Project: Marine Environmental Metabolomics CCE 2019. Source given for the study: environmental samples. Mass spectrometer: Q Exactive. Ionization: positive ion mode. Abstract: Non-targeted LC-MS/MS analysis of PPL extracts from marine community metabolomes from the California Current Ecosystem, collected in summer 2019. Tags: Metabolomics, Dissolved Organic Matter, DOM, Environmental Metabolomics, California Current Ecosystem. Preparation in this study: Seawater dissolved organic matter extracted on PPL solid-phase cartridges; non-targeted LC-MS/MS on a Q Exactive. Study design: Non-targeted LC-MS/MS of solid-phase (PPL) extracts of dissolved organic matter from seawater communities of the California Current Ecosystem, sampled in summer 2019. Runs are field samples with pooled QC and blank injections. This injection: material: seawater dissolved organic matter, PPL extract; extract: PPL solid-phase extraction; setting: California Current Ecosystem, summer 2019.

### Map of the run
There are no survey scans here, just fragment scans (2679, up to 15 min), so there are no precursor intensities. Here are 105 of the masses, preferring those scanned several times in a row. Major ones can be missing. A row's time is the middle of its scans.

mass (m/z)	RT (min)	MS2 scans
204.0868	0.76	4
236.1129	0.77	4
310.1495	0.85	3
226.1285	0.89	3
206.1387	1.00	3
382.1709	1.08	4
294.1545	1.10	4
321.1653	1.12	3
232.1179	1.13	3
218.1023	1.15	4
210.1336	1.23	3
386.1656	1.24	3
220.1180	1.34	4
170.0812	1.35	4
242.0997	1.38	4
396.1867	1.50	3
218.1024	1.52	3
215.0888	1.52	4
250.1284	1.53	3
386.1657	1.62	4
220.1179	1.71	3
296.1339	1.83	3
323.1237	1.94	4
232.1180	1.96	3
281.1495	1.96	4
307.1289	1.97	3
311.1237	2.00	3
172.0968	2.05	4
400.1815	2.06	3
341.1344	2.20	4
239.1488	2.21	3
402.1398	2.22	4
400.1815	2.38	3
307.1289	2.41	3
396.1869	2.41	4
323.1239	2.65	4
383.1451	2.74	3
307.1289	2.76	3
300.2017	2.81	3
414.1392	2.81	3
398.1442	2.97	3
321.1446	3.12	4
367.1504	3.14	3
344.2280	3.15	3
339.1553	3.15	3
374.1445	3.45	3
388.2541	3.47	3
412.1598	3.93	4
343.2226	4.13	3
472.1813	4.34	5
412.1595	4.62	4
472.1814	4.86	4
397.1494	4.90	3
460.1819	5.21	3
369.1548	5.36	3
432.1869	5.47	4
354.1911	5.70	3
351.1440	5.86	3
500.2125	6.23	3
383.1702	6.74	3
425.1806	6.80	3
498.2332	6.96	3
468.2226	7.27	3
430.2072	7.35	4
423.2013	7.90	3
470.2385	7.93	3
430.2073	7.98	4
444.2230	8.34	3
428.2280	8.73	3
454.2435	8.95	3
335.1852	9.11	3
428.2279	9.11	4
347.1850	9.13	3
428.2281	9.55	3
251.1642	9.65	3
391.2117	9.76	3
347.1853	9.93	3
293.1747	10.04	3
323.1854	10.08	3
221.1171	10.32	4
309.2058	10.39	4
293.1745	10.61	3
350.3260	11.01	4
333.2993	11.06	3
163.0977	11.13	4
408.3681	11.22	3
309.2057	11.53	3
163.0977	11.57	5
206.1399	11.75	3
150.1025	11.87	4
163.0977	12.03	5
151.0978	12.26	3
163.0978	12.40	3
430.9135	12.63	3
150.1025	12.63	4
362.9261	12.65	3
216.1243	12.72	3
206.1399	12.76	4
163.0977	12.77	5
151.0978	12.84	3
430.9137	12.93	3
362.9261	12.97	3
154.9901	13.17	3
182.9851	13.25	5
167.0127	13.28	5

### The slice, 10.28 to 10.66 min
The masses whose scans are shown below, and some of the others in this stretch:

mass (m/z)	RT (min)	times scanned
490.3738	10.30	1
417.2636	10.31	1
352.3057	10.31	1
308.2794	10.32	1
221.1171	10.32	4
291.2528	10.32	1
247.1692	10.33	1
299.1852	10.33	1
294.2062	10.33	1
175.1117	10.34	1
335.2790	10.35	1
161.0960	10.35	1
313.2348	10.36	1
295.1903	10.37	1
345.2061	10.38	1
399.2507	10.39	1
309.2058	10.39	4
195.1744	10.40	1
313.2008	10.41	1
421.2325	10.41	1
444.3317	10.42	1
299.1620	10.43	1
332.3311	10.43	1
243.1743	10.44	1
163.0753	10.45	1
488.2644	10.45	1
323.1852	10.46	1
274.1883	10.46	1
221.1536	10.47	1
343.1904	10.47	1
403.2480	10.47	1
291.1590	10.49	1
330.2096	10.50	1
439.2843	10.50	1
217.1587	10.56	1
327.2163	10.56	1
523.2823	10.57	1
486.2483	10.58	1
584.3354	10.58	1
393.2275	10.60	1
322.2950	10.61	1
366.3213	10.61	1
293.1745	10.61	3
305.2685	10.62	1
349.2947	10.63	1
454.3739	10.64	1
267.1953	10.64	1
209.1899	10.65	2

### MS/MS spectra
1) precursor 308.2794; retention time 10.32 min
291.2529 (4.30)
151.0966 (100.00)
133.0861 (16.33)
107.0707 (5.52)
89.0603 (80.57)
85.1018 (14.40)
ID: Tentatively 2-[2-(2-decoxyethoxy)ethoxy]ethanol, CCCCCCCCCCOCCOCCOCCO or a related isomer (C16H34O4, [M+NH4]+). Confidence 0.56. Class: Organooxygen compounds.
Assigned peaks: 85.1018 C6H13+; 107.0707 C4H11O3+; 151.0966 C6H15O4+

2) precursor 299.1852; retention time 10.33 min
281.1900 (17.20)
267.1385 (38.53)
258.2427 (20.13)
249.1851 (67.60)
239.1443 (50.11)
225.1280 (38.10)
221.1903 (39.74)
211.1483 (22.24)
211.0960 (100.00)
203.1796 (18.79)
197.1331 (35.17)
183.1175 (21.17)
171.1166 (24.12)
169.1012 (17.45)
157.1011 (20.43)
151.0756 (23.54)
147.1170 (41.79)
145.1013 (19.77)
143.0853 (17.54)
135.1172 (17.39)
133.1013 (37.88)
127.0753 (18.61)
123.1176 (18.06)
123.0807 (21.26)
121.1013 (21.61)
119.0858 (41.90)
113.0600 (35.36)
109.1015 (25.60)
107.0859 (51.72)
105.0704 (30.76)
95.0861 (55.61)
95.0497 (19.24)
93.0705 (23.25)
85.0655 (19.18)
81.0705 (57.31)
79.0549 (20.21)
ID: Ion formula probably C16H27O5+. Confidence 0.89.
Assigned peaks: 79.0549 C6H7+; 81.0705 C6H9+; 85.0655 C5H9O+; 93.0705 C7H9+; 95.0497 C6H7O+; 95.0861 C7H11+; 105.0704 C8H9+; 107.0859 C8H11+; 109.1015 C8H13+; 113.0600 C6H9O2+; 119.0858 C9H11+; 121.1013 C9H13+; 123.0807 C8H11O+; 123.1176 C9H15+; 127.0753 C7H11O2+; 133.1013 C10H13+; 135.1172 C10H15+; 143.0853 C11H11+; 145.1013 C11H13+; 147.1170 C11H15+; 151.0756 C9H11O2+; 157.1011 C12H13+; 169.1012 C13H13+; 171.1166 C13H15+; 183.1175 C14H15+; 197.1331 C15H17+; 203.1796 C15H23+; 221.1903 C15H25O+

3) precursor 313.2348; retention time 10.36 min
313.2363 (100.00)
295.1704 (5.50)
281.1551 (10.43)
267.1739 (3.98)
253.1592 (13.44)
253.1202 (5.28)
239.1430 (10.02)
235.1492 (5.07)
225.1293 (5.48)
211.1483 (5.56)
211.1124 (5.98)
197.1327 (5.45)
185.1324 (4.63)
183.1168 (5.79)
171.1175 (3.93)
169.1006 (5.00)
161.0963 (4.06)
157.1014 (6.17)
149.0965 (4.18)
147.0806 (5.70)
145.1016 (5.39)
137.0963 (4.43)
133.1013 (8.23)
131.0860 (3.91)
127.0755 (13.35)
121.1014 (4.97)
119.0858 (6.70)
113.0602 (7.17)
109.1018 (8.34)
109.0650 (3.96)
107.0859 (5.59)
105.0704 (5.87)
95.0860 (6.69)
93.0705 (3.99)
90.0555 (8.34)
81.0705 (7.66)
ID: Appears at about the same time as scan 1, and the two masses fit one molecule, C16H34O4, as [M+NH4]+ there and [M+Na]+ here. That would make the ion C16H34NaO4+.

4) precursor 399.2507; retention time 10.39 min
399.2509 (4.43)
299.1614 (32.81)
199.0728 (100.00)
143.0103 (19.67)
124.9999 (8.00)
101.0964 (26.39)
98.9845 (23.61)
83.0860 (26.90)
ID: Tri(butoxyethyl)phosphate, CCCCOCCOP(=O)(OCCOCCCC)OCCOCCCC; C18H39O7P, [M+H]+. No standard was run. Confidence 0.90. Class: Organic phosphoric acids and derivatives.
Assigned peaks: 83.0860 C6H11+; 98.9845 H4O4P+; 101.0964 C6H13O+ from *CCOCCCC; 124.9999 C2H6O4P+; 143.0103 C2H8O5P+; 199.0728 C6H16O5P+; 399.2509 C18H40O7P+ precursor
Ranked candidates for C18H39O7P [M+H]+: 90% Tri(butoxyethyl)phosphate, CCCCOCCOP(=O)(OCCOCCCC)OCCOCCCC; 10% other

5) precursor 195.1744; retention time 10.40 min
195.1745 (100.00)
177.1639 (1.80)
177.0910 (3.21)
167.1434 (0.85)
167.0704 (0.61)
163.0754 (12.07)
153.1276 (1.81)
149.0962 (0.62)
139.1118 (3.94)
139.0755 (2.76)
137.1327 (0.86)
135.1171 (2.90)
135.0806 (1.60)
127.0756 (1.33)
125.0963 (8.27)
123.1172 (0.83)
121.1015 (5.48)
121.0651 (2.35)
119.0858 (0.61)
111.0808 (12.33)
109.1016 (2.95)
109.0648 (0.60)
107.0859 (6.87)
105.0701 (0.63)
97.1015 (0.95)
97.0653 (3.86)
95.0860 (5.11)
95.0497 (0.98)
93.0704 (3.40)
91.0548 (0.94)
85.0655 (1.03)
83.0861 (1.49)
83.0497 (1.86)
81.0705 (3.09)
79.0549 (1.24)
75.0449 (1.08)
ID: Ion C13H23O+, likely [M+H]+ of C13H22O; structure open. Confidence 0.87.
Assigned peaks: 79.0549 C6H7+; 81.0705 C6H9+; 83.0497 C5H7O+; 83.0861 C6H11+; 85.0655 C5H9O+; 91.0548 C7H7+; 93.0704 C7H9+; 95.0497 C6H7O+; 95.0860 C7H11+; 97.0653 C6H9O+; 97.1015 C7H13+; 105.0701 C8H9+; 107.0859 C8H11+; 109.0648 C7H9O+; 109.1016 C8H13+; 111.0808 C7H11O+; 121.1015 C9H13+; 123.1172 C9H15+; 125.0963 C8H13O+; 135.1171 C10H15+; 137.1327 C10H17+; 139.1118 C9H15O+; 153.1276 C10H17O+; 167.1434 C11H19O+; 177.1639 C13H21+; 195.1745 C13H23O+ precursor

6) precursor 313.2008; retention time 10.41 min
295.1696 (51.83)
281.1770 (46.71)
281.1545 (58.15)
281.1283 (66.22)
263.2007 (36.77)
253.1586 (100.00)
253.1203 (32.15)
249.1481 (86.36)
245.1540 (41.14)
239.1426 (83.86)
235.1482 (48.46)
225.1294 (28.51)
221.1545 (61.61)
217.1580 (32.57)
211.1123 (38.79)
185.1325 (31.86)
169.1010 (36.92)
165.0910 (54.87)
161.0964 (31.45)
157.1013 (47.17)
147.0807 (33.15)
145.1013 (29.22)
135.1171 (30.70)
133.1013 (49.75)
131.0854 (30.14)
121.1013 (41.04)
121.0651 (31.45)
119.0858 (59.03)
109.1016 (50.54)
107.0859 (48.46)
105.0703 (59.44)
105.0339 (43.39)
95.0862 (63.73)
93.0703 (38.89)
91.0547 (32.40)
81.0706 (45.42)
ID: Ion formula probably C17H29O5+. Confidence 0.57.
Assigned peaks: 81.0706 C6H9+; 91.0547 C7H7+; 93.0703 C7H9+; 95.0862 C7H11+; 105.0339 C7H5O+; 105.0703 C8H9+; 107.0859 C8H11+; 109.1016 C8H13+; 119.0858 C9H11+; 121.0651 C8H9O+; 121.1013 C9H13+; 131.0854 C10H11+; 133.1013 C10H13+; 135.1171 C10H15+; 145.1013 C11H13+; 147.0807 C10H11O+; 157.1013 C12H13+; 161.0964 C11H13O+; 165.0910 C10H13O2+; 169.1010 C13H13+; 185.1325 C14H17+; 211.1123 C15H15O+; 221.1545 C14H21O2+; 245.1540 C16H21O2+
Ranked candidates for C17H28O5 [M+H]+: 34% CCC=CC=CCCC1(OC)CCC(C(C)C(=O)OC)OO1; 3% CC=CC=CCCCC1(OC)CCC(C(C)C(=O)OC)OO1; 63% other

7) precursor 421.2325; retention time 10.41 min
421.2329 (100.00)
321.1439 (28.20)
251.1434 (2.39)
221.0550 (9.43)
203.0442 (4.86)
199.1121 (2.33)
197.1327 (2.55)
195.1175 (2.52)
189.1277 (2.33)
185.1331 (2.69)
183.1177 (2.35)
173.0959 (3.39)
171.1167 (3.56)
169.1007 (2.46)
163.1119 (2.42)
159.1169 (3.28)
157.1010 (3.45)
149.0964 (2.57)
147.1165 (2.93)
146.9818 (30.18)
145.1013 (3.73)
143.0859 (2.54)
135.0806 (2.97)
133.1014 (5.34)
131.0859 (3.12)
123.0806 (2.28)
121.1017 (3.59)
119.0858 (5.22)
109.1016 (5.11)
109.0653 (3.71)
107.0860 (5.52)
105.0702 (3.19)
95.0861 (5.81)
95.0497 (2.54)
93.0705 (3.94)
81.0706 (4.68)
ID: Appears at about the same time as scan 4, and together they fit one molecule, C18H39O7P, as [M+H]+ there and [M+Na]+ here. Likely Tri(butoxyethyl)phosphate, CCCCOCCOP(=O)(OCCOCCCC)OCCOCCCC (C18H39O7P, [M+Na]+). Confidence 0.78. Class: Organic phosphoric acids and derivatives.
Assigned peaks: 81.0706 C6H9+; 93.0705 C7H9+; 95.0497 C6H7O+; 95.0861 C7H11+; 105.0702 C8H9+; 107.0860 C8H11+; 109.0653 C7H9O+; 109.1016 C8H13+; 119.0858 C9H11+; 121.1017 C9H13+; 123.0806 C8H11O+; 131.0859 C10H11+; 133.1014 C10H13+; 135.0806 C9H11O+; 143.0859 C11H11+; 145.1013 C11H13+; 146.9818 C2H5NaO4P+; 147.1165 C11H15+; 149.0964 C10H13O+; 157.1010 C12H13+; 159.1169 C12H15+; 163.1119 C11H15O+; 171.1167 C13H15+; 173.0959 C12H13O+; 183.1177 C14H15+; 185.1331 C14H17+; 189.1277 C13H17O+; 195.1175 C15H15+; 197.1327 C15H17+; 199.1121 C14H15O+; 203.0442 C6H13NaO4P+; 221.0550 C6H15NaO5P+; 321.1439 C12H27NaO6P+; 421.2329 C18H39NaO7P+ precursor
Ranked candidates for C18H39O7P [M+Na]+: 82% Tri(butoxyethyl)phosphate, CCCCOCCOP(=O)(OCCOCCCC)OCCOCCCC; 9% tris[2-(2-methylpropoxy)ethyl] phosphate, CC(C)COCCOP(=O)(OCCOCC(C)C)OCCOCC(C)C; 9% other

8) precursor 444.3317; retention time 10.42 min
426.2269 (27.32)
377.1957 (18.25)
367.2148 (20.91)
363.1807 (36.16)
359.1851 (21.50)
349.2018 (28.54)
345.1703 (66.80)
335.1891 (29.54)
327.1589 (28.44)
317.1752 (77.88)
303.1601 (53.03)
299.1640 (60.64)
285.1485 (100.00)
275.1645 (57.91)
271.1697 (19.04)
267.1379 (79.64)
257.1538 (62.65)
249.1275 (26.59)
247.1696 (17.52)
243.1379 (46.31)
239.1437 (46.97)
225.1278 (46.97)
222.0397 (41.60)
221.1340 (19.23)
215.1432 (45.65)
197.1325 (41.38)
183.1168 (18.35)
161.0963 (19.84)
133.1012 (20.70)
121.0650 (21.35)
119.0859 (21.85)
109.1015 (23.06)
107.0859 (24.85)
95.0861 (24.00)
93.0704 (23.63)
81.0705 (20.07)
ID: The ion is C24H46NO6+. A better scan would help confirm this. Much of the strong signal is not assigned to this ion.

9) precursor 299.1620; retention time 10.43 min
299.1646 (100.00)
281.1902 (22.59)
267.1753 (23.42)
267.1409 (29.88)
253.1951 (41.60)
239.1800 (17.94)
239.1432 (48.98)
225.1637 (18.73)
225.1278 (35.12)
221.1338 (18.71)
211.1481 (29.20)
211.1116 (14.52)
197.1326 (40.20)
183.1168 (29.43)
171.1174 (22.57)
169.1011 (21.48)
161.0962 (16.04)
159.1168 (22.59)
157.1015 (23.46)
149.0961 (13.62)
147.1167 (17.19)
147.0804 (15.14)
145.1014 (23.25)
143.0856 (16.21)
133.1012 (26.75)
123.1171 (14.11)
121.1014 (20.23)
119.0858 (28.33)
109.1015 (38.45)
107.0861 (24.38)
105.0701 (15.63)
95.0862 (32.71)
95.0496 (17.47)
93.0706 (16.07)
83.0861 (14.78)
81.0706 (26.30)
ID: Ion formula probably C19H23O3+. Confidence 0.64.
Assigned peaks: 81.0706 C6H9+; 83.0861 C6H11+; 93.0706 C7H9+; 95.0496 C6H7O+; 95.0862 C7H11+; 105.0701 C8H9+; 107.0861 C8H11+; 109.1015 C8H13+; 119.0858 C9H11+; 121.1014 C9H13+; 123.1171 C9H15+; 133.1012 C10H13+; 143.0856 C11H11+; 145.1014 C11H13+; 147.0804 C10H11O+; 147.1167 C11H15+; 149.0961 C10H13O+; 157.1015 C12H13+; 159.1168 C12H15+; 161.0962 C11H13O+; 169.1011 C13H13+; 171.1174 C13H15+; 183.1168 C14H15+; 197.1326 C15H17+; 211.1116 C15H15O+; 211.1481 C16H19+; 221.1338 C17H17+; 225.1278 C16H17O+; 225.1637 C17H21+; 239.1432 C17H19O+; 299.1646 C19H23O3+ precursor

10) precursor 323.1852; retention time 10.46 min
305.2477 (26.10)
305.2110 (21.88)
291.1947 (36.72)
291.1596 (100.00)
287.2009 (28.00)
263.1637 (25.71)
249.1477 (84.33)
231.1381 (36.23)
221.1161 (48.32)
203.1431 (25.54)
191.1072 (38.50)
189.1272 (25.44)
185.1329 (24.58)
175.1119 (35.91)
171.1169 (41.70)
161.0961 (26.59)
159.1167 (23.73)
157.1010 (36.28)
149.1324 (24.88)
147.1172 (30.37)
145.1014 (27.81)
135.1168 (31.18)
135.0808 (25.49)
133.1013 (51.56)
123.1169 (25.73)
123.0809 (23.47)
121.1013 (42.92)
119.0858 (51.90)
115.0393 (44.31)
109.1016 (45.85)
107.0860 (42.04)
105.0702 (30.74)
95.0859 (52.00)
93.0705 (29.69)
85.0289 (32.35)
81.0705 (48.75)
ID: Ion C18H27O5+, likely [M+H]+ of C18H26O5; structure open. A better scan would help confirm this. Confidence 0.79.
Assigned peaks: 81.0705 C6H9+; 85.0289 C4H5O2+; 93.0705 C7H9+; 95.0859 C7H11+; 105.0702 C8H9+; 107.0860 C8H11+; 109.1016 C8H13+; 115.0393 C5H7O3+; 119.0858 C9H11+; 121.1013 C9H13+; 123.0809 C8H11O+; 123.1169 C9H15+; 133.1013 C10H13+; 135.0808 C9H11O+; 135.1168 C10H15+; 145.1014 C11H13+; 147.1172 C11H15+; 149.1324 C11H17+; 157.1010 C12H13+; 159.1167 C12H15+; 161.0961 C11H13O+; 171.1169 C13H15+; 175.1119 C12H15O+; 185.1329 C14H17+; 189.1272 C13H17O+; 191.1072 C12H15O2+; 203.1431 C14H19O+; 231.1381 C15H19O2+; 291.1596 C17H23O4+

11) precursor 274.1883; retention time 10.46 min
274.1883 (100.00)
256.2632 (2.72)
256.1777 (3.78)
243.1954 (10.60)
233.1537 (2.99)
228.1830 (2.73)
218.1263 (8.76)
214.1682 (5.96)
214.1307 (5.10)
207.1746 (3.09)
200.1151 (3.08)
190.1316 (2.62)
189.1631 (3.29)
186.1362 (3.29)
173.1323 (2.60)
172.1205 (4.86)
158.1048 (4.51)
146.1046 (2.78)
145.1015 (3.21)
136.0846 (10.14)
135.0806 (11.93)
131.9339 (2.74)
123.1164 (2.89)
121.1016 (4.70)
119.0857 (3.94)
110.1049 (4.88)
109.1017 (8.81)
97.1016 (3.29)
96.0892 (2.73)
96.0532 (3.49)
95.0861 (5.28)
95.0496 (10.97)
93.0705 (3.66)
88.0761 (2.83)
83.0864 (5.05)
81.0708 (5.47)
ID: The ion is C18H25O2+. What was isolated is the M+1 isotope of that ion.

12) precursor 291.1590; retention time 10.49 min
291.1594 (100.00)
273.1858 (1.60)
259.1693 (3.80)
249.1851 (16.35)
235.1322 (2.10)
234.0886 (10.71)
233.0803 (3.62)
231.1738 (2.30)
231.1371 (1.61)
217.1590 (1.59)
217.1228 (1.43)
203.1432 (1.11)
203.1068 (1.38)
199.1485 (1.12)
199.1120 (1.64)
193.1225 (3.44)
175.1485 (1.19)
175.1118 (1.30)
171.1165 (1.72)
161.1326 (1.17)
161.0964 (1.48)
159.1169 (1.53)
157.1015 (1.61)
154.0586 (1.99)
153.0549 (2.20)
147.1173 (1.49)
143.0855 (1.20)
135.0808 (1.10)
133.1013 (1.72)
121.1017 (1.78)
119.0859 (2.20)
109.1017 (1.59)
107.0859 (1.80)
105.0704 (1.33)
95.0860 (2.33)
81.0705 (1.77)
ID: Ion C17H23O4+, likely [M+H]+ of C17H22O4; structure open. Confidence 0.89.
Assigned peaks: 81.0705 C6H9+; 95.0860 C7H11+; 105.0704 C8H9+; 107.0859 C8H11+; 109.1017 C8H13+; 119.0859 C9H11+; 121.1017 C9H13+; 133.1013 C10H13+; 135.0808 C9H11O+; 143.0855 C11H11+; 147.1173 C11H15+; 153.0549 C8H9O3+; 157.1015 C12H13+; 159.1169 C12H15+; 161.0964 C11H13O+; 161.1326 C12H17+; 171.1165 C13H15+; 175.1118 C12H15O+; 175.1485 C13H19+; 193.1225 C12H17O2+; 199.1120 C14H15O+; 199.1485 C15H19+; 203.1068 C13H15O2+; 203.1432 C14H19O+; 217.1228 C14H17O2+; 217.1590 C15H21O+; 234.0886 C13H14O4+•; 291.1594 C17H23O4+ precursor

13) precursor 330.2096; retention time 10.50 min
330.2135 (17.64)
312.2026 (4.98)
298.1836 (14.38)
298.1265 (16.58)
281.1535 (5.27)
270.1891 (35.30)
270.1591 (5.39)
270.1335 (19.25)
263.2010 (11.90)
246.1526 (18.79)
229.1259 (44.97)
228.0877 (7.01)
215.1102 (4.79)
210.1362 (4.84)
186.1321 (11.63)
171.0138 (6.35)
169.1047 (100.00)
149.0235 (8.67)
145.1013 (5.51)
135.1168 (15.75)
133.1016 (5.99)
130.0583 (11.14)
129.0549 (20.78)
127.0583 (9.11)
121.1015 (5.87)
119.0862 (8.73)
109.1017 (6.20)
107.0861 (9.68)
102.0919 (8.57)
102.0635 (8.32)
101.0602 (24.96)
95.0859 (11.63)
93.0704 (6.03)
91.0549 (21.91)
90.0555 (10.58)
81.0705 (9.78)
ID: Ion C17H32NO3S+, likely [M+H]+ of C17H31NO3S; structure open. A better scan would help confirm this. Confidence 0.86.
Assigned peaks: 81.0705 C6H9+; 90.0555 C3H8NO2+; 91.0549 C7H7+; 93.0704 C7H9+; 95.0859 C7H11+; 101.0602 C5H9O2+; 102.0919 C5H12NO+; 107.0861 C8H11+; 109.1017 C8H13+; 119.0862 C9H11+; 121.1015 C9H13+; 127.0583 C7H11S+; 129.0549 C6H9O3+; 133.1016 C10H13+; 135.1168 C10H15+; 145.1013 C11H13+; 169.1047 C10H17S+; 186.1321 C10H20NS+; 215.1102 C11H19O2S+; 229.1259 C12H21O2S+; 246.1526 C12H24NO2S+; 263.2010 C17H27O2+; 270.1891 C15H28NOS+; 298.1836 C16H28NO2S+; 330.2135 C17H32NO3S+ precursor

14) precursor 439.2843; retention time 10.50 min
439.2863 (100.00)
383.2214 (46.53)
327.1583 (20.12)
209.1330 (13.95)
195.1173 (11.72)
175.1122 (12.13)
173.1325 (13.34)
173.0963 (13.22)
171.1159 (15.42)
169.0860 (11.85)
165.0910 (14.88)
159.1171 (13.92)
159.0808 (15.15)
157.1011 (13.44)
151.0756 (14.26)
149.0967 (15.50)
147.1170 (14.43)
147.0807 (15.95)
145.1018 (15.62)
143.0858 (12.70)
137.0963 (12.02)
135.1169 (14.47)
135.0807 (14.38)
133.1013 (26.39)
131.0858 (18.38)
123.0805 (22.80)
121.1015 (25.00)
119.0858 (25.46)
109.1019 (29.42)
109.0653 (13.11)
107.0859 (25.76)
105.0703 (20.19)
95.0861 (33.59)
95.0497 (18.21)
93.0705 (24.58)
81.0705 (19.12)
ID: Ion C28H39O4+, likely [M+H]+ of C28H38O4; structure open. Confidence 0.78.
Assigned peaks: 81.0705 C6H9+; 93.0705 C7H9+; 95.0497 C6H7O+; 95.0861 C7H11+; 105.0703 C8H9+; 107.0859 C8H11+; 109.0653 C7H9O+; 109.1019 C8H13+; 119.0858 C9H11+; 121.1015 C9H13+; 123.0805 C8H11O+; 131.0858 C10H11+; 133.1013 C10H13+; 135.0807 C9H11O+; 135.1169 C10H15+; 137.0963 C9H13O+; 143.0858 C11H11+; 145.1018 C11H13+; 147.0807 C10H11O+; 147.1170 C11H15+; 149.0967 C10H13O+; 151.0756 C9H11O2+; 157.1011 C12H13+; 159.0808 C11H11O+; 159.1171 C12H15+; 165.0910 C10H13O2+; 169.0860 C9H13O3+; 173.0963 C12H13O+; 173.1325 C13H17+; 175.1122 C12H15O+; 195.1173 C15H15+; 209.1330 C16H17+; 439.2863 C28H39O4+ precursor

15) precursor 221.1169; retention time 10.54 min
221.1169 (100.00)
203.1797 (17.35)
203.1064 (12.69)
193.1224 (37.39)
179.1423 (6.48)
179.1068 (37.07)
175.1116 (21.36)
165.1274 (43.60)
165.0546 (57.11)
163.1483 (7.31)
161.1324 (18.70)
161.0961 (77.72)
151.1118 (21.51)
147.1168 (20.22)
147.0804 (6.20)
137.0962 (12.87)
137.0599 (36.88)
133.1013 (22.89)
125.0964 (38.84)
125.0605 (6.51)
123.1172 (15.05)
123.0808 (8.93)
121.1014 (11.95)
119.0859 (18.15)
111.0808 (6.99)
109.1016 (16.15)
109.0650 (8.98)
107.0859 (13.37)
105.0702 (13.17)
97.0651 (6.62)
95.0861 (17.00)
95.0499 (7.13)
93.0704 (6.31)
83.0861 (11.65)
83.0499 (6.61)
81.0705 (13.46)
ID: The ion is C13H17O3+. A better scan would help confirm this. Confidence 0.97.
Assigned peaks: 81.0705 C6H9+; 83.0499 C5H7O+; 83.0861 C6H11+; 93.0704 C7H9+; 95.0499 C6H7O+; 95.0861 C7H11+; 97.0651 C6H9O+; 105.0702 C8H9+; 107.0859 C8H11+; 109.0650 C7H9O+; 109.1016 C8H13+; 111.0808 C7H11O+; 119.0859 C9H11+; 121.1014 C9H13+; 123.0808 C8H11O+; 123.1172 C9H15+; 125.0605 C7H9O2+; 125.0964 C8H13O+; 133.1013 C10H13+; 137.0599 C8H9O2+; 137.0962 C9H13O+; 147.0804 C10H11O+; 147.1168 C11H15+; 151.1118 C10H15O+; 161.0961 C11H13O+; 165.0546 C9H9O3+; 165.1274 C11H17O+; 175.1116 C12H15O+; 179.1068 C11H15O2+; 193.1224 C12H17O2+; 203.1064 C13H15O2+; 221.1169 C13H17O3+ precursor

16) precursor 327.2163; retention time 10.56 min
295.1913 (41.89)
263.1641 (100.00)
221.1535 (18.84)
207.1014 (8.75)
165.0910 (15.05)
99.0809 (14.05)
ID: Ion formula probably C18H31O5+. Confidence 0.75.
Assigned peaks: 99.0809 C6H11O+; 165.0910 C10H13O2+; 221.1535 C14H21O2+; 263.1641 C16H23O3+; 295.1913 C17H27O4+

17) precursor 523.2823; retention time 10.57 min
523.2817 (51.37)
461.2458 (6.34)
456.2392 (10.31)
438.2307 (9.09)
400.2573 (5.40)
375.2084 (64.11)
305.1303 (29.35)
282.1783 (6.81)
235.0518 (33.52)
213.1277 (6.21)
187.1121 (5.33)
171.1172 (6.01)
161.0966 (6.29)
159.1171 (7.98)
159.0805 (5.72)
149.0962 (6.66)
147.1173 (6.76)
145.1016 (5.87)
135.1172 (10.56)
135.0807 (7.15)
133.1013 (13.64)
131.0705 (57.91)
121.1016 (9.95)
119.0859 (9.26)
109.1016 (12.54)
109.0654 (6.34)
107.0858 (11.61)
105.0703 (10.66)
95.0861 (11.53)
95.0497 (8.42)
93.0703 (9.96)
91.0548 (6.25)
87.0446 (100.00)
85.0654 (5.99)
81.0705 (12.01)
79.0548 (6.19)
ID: Low-mass fragments fit 171.1172 C13H15+, 159.1171 C12H15+, 159.0805 C11H11O+, 149.0962 C10H13O+, 147.1173 C11H15+, 145.1016 C11H13+, 135.1172 C10H15+, 135.0807 C9H11O+, 133.1013 C10H13+, 131.0705 C6H11O3+, 121.1016 C9H13+, 119.0859 C9H11+, 109.1016 C8H13+, 109.0654 C7H9O+, 107.0858 C8H11+, 105.0703 C8H9+, 95.0861 C7H11+, 95.0497 C6H7O+, 93.0703 C7H9+, 91.0548 C7H7+, 87.0446 C4H7O2+, 85.0654 C5H9O+, 81.0705 C6H9+, 79.0548 C6H7+. No confident formula. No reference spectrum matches.

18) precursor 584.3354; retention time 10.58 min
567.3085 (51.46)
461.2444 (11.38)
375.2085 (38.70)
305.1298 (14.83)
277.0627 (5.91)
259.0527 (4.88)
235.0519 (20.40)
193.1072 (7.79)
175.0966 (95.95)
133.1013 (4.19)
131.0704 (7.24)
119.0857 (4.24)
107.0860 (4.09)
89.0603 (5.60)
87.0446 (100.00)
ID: Low-mass fragments fit 131.0704 C6H11O3+, 89.0603 C4H9O2+, 87.0446 C4H7O2+. No confident formula. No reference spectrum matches.

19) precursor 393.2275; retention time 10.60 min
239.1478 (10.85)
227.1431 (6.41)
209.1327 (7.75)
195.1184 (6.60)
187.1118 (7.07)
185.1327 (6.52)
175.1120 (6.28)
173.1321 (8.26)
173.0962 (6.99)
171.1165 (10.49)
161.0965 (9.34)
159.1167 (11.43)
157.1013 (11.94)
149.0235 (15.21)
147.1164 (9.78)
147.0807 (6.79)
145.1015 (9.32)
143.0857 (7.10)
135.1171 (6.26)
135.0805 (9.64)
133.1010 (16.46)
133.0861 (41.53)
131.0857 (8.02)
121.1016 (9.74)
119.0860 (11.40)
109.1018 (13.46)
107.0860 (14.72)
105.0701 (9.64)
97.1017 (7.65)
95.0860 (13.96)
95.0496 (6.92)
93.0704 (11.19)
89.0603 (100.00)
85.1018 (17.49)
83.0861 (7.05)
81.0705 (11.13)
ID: Ion C22H33O6+, likely [M+H]+ of C22H32O6; structure open. A better scan would help confirm this. Confidence 0.91.
Assigned peaks: 81.0705 C6H9+; 83.0861 C6H11+; 85.1018 C6H13+; 93.0704 C7H9+; 95.0496 C6H7O+; 95.0860 C7H11+; 97.1017 C7H13+; 105.0701 C8H9+; 107.0860 C8H11+; 109.1018 C8H13+; 119.0860 C9H11+; 121.1016 C9H13+; 131.0857 C10H11+; 133.1010 C10H13+; 135.0805 C9H11O+; 135.1171 C10H15+; 143.0857 C11H11+; 145.1015 C11H13+; 147.0807 C10H11O+; 147.1164 C11H15+; 149.0235 C8H5O3+; 157.1013 C12H13+; 159.1167 C12H15+; 161.0965 C11H13O+; 171.1165 C13H15+; 173.0962 C12H13O+; 173.1321 C13H17+; 175.1120 C12H15O+; 185.1327 C14H17+; 187.1118 C13H15O+; 195.1184 C15H15+; 209.1327 C16H17+; 227.1431 C16H19O+

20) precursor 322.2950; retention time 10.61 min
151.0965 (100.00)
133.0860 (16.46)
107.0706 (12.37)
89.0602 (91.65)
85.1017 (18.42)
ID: Tentatively 2-[2-(2-undecoxyethoxy)ethoxy]ethanol, CCCCCCCCCCCOCCOCCOCCO or a related isomer (C17H36O4, [M+NH4]+). Confidence 0.69.
Assigned peaks: 85.1017 C6H13+; 107.0706 C4H11O3+; 151.0965 C6H15O4+

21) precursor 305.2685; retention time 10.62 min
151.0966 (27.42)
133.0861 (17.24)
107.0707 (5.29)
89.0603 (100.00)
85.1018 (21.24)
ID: Elutes with scan 20, and together they fit one molecule, C17H36O4, as [M+NH4]+ there and [M+H]+ here. Likely 2-[2-(2-undecoxyethoxy)ethoxy]ethanol, CCCCCCCCCCCOCCOCCOCCO or a close isomer (C17H36O4, [M+H]+). Confidence 0.71.
Assigned peaks: 85.1018 C6H13+; 107.0707 C4H11O3+; 151.0966 C6H15O4+

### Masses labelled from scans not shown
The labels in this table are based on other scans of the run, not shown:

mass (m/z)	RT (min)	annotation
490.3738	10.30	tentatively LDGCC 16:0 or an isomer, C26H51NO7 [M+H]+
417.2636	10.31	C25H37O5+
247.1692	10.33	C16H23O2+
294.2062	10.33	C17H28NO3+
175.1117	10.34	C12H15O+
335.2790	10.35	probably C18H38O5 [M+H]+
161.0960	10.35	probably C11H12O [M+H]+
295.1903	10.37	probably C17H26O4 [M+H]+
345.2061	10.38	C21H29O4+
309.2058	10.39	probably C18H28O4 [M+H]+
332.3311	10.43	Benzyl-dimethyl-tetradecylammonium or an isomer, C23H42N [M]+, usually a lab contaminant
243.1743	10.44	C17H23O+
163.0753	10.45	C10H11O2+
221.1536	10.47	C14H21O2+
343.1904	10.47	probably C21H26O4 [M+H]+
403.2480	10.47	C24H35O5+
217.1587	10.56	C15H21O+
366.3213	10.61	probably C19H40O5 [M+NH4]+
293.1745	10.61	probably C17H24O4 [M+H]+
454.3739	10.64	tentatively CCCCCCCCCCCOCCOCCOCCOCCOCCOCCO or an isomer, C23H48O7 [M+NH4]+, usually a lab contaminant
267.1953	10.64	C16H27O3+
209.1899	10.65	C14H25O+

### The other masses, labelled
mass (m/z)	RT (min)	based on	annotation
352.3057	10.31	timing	probably [M+NH4]+ of the molecule that gives 335.2790 (C18H38O5)
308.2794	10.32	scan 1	tentatively 2-[2-(2-decoxyethoxy)ethoxy]ethanol or an isomer, C16H34O4 [M+NH4]+, usually a lab contaminant
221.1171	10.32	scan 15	probably C13H17O3+
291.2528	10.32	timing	probably [M+H]+ of the molecule that gives 308.2794 (tentatively 2-[2-(2-decoxyethoxy)ethoxy]ethanol or an isomer), usually a lab contaminant
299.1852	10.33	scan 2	tentatively C16H27O5+
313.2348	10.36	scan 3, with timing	probably [M+Na]+ of the molecule that gives 308.2794 (tentatively 2-[2-(2-decoxyethoxy)ethoxy]ethanol or an isomer), usually a lab contaminant
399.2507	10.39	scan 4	Tri(butoxyethyl)phosphate, C18H39O7P [M+H]+, usually a lab contaminant
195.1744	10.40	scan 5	probably C13H22O [M+H]+
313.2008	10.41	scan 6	tentatively C17H29O5+
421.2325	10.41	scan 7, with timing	probably [M+Na]+ of the molecule that gives 399.2507 (Tri(butoxyethyl)phosphate), usually a lab contaminant
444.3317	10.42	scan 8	probably C24H46NO6+ (the spectrum may be mixed)
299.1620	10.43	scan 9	tentatively C19H23O3+
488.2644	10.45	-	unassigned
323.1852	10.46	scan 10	probably C18H26O5 [M+H]+
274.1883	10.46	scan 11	perhaps an isotope peak of C18H25O2+
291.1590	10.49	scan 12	probably C17H22O4 [M+H]+
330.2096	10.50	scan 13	probably C17H31NO3S [M+H]+
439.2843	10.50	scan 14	probably C28H38O4 [M+H]+
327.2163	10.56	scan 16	tentatively C18H31O5+
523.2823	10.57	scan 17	unassigned
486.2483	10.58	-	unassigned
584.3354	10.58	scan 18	unassigned
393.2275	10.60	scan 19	probably C22H32O6 [M+H]+
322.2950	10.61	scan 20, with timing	probably [M+NH4]+ of the molecule that gives 305.2685 (likely 2-[2-(2-undecoxyethoxy)ethoxy]ethanol or an isomer), usually a lab contaminant
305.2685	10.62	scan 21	likely 2-[2-(2-undecoxyethoxy)ethoxy]ethanol or an isomer, C17H36O4 [M+H]+, usually a lab contaminant
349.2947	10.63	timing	probably [M+H]+ of the molecule that gives 366.3213 (C19H40O5)

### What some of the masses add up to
- At 10.32 min, 3 masses probably come from one molecule, tentatively 2-[2-(2-decoxyethoxy)ethoxy]ethanol or an isomer (C16H34O4), usually a lab contaminant: 308.2794 [M+NH4]+, 291.2528 [M+H]+ and 313.2348 [M+Na]+.
- At 10.35 min, 2 masses probably come from one molecule, C18H38O5: 335.2790 [M+H]+ and 352.3057 [M+NH4]+.
- At 10.39 min, 2 masses probably come from one molecule, Tri(butoxyethyl)phosphate (C18H39O7P), usually a lab contaminant: 399.2507 [M+H]+ and 421.2325 [M+Na]+.
- At 10.61 min, 2 masses probably come from one molecule, C19H40O5: 366.3213 [M+NH4]+ and 349.2947 [M+H]+.
- At 10.62 min, 2 masses probably come from one molecule, likely 2-[2-(2-undecoxyethoxy)ethoxy]ethanol or an isomer (C17H36O4), usually a lab contaminant: 305.2685 [M+H]+ and 322.2950 [M+NH4]+.